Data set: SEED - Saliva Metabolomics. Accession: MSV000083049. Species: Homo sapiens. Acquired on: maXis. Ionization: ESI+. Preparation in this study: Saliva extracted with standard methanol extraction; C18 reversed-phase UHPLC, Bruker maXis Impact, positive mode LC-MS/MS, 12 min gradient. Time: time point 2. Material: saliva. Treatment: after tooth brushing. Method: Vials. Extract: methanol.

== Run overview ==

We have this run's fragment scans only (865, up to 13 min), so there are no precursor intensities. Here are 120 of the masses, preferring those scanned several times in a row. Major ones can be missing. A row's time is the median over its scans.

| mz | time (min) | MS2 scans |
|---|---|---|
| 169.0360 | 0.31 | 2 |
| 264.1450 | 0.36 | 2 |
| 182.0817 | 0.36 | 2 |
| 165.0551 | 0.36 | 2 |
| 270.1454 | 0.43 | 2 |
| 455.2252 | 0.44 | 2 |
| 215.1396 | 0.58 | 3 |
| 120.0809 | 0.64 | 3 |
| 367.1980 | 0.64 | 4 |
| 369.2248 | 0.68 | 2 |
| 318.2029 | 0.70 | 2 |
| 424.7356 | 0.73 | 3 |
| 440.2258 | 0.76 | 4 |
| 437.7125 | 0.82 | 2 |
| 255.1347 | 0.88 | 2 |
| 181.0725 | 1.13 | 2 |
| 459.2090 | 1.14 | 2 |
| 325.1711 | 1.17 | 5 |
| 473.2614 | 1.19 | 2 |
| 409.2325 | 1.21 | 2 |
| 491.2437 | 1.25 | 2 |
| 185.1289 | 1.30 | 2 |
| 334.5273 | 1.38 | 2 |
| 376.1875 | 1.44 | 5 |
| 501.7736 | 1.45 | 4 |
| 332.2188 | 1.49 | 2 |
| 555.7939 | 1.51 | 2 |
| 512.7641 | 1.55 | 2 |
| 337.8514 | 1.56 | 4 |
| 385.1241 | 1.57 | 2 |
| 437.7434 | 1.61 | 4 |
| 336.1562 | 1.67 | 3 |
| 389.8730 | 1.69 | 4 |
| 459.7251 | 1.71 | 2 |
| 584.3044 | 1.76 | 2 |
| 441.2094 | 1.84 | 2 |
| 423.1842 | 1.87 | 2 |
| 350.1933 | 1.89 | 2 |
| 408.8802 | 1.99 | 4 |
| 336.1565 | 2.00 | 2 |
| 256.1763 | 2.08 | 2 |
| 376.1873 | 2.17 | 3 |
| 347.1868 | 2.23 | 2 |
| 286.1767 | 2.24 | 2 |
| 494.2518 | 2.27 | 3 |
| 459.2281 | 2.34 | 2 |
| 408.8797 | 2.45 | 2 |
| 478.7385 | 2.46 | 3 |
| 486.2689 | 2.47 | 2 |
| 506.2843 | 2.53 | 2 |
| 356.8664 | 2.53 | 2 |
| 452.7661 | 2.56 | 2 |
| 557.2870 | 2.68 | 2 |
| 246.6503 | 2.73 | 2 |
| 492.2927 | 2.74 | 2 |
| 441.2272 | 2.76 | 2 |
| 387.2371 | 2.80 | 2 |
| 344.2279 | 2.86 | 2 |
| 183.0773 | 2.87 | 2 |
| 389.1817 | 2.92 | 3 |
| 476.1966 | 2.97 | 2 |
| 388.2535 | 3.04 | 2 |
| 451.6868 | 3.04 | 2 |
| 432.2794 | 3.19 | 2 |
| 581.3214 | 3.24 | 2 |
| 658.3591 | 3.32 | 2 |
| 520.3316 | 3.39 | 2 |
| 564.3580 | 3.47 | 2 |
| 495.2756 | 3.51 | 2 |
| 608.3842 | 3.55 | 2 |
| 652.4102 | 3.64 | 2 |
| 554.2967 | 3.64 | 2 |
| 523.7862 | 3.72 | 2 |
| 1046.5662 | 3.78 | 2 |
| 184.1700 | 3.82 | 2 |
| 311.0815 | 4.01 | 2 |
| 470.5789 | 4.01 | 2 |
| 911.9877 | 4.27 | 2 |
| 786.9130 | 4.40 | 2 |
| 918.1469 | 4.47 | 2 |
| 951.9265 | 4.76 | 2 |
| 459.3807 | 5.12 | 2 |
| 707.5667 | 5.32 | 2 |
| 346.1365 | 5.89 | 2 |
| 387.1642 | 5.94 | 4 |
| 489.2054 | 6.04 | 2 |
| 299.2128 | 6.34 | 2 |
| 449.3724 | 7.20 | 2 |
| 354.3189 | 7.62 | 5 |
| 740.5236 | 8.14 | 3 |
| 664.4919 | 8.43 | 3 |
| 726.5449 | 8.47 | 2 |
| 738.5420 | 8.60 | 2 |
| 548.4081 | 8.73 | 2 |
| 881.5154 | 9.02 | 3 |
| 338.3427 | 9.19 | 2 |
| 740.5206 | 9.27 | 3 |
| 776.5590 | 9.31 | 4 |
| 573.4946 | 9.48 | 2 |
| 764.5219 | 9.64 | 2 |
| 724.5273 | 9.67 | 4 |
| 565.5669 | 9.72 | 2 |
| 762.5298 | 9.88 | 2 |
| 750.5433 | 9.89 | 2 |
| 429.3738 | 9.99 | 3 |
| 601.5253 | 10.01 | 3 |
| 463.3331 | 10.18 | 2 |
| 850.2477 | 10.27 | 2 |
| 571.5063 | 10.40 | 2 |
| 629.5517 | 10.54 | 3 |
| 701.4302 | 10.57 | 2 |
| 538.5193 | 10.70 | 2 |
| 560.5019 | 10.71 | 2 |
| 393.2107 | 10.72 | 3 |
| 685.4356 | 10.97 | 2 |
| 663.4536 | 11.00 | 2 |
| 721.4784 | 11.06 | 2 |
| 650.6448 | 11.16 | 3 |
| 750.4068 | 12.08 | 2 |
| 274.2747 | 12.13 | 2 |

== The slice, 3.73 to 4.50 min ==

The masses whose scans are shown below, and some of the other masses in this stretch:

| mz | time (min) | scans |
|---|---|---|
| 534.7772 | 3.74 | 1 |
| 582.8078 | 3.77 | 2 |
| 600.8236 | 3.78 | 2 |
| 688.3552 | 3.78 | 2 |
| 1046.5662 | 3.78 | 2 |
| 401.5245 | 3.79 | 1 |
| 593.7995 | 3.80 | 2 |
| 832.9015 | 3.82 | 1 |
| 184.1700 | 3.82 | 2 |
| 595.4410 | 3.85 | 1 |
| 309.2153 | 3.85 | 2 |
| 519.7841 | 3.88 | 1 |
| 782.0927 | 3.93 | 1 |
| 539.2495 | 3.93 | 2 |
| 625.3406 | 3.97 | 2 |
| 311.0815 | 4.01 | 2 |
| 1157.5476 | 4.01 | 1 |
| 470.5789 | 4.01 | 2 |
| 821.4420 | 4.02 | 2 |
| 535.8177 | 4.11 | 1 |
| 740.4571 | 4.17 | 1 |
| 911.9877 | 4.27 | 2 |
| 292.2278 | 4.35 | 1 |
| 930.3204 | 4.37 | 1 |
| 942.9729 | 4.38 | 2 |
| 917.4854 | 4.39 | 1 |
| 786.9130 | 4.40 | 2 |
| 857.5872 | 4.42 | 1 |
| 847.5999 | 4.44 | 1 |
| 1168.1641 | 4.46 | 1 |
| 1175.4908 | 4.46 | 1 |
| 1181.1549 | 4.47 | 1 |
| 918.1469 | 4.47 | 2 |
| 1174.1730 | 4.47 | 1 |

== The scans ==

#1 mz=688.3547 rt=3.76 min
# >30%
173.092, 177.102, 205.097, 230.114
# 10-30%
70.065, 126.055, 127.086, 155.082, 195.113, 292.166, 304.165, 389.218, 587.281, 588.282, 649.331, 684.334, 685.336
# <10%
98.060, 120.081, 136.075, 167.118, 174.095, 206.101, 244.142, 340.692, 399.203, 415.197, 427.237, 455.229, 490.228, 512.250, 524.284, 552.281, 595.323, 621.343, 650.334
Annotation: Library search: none. No formula scored well. By mass alone: 120.081 C8H10N+, 70.065 C4H8N+.

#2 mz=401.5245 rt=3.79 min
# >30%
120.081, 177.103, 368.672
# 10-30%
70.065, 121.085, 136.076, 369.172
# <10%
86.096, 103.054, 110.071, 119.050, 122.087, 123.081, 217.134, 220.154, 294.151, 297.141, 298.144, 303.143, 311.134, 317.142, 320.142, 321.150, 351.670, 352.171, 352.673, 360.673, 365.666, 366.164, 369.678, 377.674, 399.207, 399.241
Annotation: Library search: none. No formula scored well. By mass alone: 120.081 C8H10N+, 70.065 C4H8N+.

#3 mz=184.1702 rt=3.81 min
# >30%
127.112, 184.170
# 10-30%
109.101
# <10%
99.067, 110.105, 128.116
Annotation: Ion formula C11H22NO+; adduct and structure open.
Peak formulas, by exact mass: m/z 184.170 C11H22NO+ (precursor); m/z 127.112 C8H15O+ (C3H7N lost); m/z 109.101 C8H13+ (C3H9NO lost)

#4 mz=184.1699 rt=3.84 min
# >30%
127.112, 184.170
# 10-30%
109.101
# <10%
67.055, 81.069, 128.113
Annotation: Ion formula C11H22NO+; adduct and structure open.
Peak formulas, by exact mass: m/z 184.170 C11H22NO+ (precursor); m/z 127.112 C8H15O+ (C3H7N lost); m/z 109.101 C8H13+ (C3H9NO lost); m/z 81.069 C6H9+; m/z 67.055 C5H7+

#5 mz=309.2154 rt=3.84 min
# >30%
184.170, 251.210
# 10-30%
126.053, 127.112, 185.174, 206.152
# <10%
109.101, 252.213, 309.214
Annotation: Tentatively carboxymethyl-dimethyl-[3-(octanoylamino)propyl]azanium, CCCCCCCC(=O)NCCC[N+](C)(C)CC(=O)[O-] (C15H30N2O3, [M+Na]+).
Peak formulas, by exact mass: m/z 309.214 C15H30N2NaO3+ (precursor); m/z 206.152 C11H21NNaO+; m/z 184.170 C11H22NO+; m/z 127.112 C8H15O+; m/z 126.053 C4H9NNaO2+
Chance of each structure for C15H30N2O3 [M+Na]+: carboxymethyl-dimethyl-[3-(octanoylamino)propyl]azanium, CCCCCCCC(=O)NCCC[N+](C)(C)CC(=O)[O-]: 70%; not listed: 30%

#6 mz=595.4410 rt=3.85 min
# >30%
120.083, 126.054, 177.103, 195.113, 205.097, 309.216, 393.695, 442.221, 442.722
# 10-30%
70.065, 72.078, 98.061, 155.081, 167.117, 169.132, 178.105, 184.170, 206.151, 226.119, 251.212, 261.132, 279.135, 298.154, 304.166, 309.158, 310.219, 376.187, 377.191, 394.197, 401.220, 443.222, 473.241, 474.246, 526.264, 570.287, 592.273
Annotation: Elutes with scan 5, and the two masses fit one molecule, C15H30N2O3, as [M+Na]+ there and [2M+Na]+ here. Tentatively carboxymethyl-dimethyl-[3-(octanoylamino)propyl]azanium, CCCCCCCC(=O)NCCC[N+](C)(C)CC(=O)[O-] (C15H30N2O3, [2M+Na]+). Another ion of the same compound would help confirm this.
Peak formulas, by exact mass: m/z 205.097 C11H13N2O2+; m/z 195.113 C10H15N2O2+; m/z 184.170 C11H22NO+; m/z 177.103 C10H13N2O+; m/z 169.132 C7H18N2NaO+; m/z 167.117 C9H15N2O+; m/z 155.081 C7H11N2O2+; m/z 98.061 C5H8NO+; m/z 70.065 C4H8N+

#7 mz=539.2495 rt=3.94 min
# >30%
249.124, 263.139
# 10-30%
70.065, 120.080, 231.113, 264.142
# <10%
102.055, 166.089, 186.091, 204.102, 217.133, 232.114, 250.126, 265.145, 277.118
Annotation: Ion formula C28H35N4O7+; adduct and structure open.
Peak formulas, by exact mass: m/z 263.139 C14H19N2O3+; m/z 249.124 C13H17N2O3+; m/z 231.113 C13H15N2O2+; m/z 217.133 C13H17N2O+; m/z 204.102 C12H14NO2+; m/z 186.091 C12H12NO+; m/z 120.080 C8H10N+; m/z 70.065 C4H8N+

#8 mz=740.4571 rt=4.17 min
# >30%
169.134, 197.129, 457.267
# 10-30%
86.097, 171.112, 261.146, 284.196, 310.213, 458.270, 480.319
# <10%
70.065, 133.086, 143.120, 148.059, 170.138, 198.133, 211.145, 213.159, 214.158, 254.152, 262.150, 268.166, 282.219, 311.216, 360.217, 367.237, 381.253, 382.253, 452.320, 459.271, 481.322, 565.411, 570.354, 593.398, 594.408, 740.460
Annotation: Ion C35H62N7O10+, likely [M+H]+ of C35H61N7O10; structure open.
Peak formulas, by exact mass: m/z 740.460 C35H62N7O10+ (precursor); m/z 593.398 C29H57N2O10+; m/z 457.267 C21H37N4O7+; m/z 310.213 C16H28N3O3+; m/z 284.196 C14H26N3O3+; m/z 213.159 C11H21N2O2+; m/z 197.129 C10H17N2O2+; m/z 169.134 C9H17N2O+; m/z 86.097 C5H12N+

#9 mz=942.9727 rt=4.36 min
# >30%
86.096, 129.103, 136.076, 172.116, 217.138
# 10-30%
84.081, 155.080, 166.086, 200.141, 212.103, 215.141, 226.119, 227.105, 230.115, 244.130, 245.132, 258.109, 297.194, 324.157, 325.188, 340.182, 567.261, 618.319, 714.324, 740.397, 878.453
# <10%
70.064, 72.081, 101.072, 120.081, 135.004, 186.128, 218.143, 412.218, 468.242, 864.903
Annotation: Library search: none. No formula scored well. By mass alone: 120.081 C8H10N+, 101.072 C4H9N2O+, 86.096 C5H12N+, 84.081 C5H10N+, 72.081 C4H10N+.

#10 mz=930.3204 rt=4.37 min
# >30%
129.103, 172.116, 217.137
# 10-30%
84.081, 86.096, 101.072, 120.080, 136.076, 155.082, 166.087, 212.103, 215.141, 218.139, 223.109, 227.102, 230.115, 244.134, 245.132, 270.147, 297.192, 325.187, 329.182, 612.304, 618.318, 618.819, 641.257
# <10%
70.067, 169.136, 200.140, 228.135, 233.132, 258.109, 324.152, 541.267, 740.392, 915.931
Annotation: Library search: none. No formula scored well. By mass alone: 129.103 C6H13N2O+, 101.072 C4H9N2O+, 86.096 C5H12N+, 84.081 C5H10N+.

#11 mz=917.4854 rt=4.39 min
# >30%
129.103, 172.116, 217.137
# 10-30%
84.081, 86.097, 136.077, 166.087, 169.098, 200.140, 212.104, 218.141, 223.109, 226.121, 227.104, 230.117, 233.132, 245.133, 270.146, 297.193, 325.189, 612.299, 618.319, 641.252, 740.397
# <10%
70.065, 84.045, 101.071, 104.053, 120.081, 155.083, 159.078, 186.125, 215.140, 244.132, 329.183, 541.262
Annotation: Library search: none. No formula scored well. By mass alone: 136.077 C8H10NO+, 120.081 C8H10N+, 101.071 C4H9N2O+, 86.097 C5H12N+, 84.081 C5H10N+, 84.045 C4H6NO+, 70.065 C4H8N+.

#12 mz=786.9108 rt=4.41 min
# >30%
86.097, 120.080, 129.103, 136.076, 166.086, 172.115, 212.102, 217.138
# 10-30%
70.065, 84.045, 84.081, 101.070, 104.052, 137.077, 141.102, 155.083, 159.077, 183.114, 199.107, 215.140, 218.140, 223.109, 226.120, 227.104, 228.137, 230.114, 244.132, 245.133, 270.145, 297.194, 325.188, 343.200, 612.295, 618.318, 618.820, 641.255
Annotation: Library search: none. No formula scored well. By mass alone: 101.070 C4H9N2O+, 86.097 C5H12N+, 84.081 C5H10N+, 84.045 C4H6NO+, 70.065 C4H8N+.

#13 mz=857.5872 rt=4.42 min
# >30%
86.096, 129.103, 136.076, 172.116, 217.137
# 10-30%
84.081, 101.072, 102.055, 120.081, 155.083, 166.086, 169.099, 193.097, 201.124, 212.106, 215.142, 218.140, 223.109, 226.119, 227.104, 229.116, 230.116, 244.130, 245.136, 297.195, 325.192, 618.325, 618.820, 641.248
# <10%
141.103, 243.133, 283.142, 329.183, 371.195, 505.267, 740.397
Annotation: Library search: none. No formula scored well. By mass alone: 141.103 C7H13N2O+, 120.081 C8H10N+, 102.055 C4H8NO2+, 101.072 C4H9N2O+, 86.096 C5H12N+, 84.081 C5H10N+.

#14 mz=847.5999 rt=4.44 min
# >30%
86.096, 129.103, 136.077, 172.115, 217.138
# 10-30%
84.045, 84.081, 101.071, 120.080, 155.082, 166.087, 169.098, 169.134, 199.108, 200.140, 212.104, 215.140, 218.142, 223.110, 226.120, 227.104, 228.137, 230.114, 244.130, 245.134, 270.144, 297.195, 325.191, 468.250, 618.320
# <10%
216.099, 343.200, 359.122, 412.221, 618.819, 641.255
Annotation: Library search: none. No formula scored well. By mass alone: 136.077 C8H10NO+, 120.080 C8H10N+, 101.071 C4H9N2O+, 86.096 C5H12N+, 84.081 C5H10N+, 84.045 C4H6NO+.

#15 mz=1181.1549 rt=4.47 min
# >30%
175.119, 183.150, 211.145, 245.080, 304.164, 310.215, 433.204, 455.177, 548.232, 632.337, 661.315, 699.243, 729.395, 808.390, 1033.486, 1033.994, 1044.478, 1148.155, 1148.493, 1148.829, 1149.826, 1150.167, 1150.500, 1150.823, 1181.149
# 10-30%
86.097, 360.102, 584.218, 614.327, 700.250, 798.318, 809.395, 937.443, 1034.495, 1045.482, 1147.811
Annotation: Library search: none. No formula scored well. By mass alone: 86.097 C5H12N+.

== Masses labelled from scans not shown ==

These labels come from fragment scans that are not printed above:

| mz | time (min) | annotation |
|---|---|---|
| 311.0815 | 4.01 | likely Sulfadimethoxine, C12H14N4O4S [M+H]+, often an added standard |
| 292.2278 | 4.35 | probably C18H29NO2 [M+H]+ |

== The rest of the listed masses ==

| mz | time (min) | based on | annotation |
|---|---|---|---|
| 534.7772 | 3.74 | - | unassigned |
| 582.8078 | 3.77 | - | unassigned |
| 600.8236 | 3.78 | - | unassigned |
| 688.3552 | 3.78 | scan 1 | unassigned |
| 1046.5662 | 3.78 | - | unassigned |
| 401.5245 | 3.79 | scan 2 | unassigned |
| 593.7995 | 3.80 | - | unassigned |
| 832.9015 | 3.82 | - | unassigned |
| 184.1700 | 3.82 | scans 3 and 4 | C11H22NO+ |
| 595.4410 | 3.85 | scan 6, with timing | probably [2M+Na]+ of the molecule that gives 309.2153 (C15H30N2O3), usually a lab contaminant |
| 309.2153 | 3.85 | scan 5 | tentatively carboxymethyl-dimethyl-[3-(octanoylamino)propyl]azanium, C15H30N2O3 [M+Na]+, usually a lab contaminant |
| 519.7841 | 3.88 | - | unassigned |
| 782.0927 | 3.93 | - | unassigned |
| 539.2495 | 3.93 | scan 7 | C28H35N4O7+ |
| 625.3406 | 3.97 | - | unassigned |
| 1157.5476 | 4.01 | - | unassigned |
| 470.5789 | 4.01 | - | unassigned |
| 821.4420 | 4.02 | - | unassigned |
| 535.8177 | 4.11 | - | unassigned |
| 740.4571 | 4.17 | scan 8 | probably C35H61N7O10 [M+H]+ |
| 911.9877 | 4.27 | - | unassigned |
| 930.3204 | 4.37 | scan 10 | unassigned |
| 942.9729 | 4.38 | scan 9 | unassigned |
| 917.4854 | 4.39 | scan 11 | unassigned |
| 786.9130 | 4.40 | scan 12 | unassigned |
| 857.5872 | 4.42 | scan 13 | unassigned |
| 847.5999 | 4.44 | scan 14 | unassigned |
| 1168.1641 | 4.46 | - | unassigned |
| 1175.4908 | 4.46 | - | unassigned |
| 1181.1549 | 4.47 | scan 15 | unassigned |
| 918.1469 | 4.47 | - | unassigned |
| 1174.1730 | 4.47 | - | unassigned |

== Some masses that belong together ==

- At 3.85 min, 2 masses probably come from one molecule, tentatively carboxymethyl-dimethyl-[3-(octanoylamino)propyl]azanium (C15H30N2O3), usually a lab contaminant: 309.2153 [M+Na]+ and 595.4410 [2M+Na]+.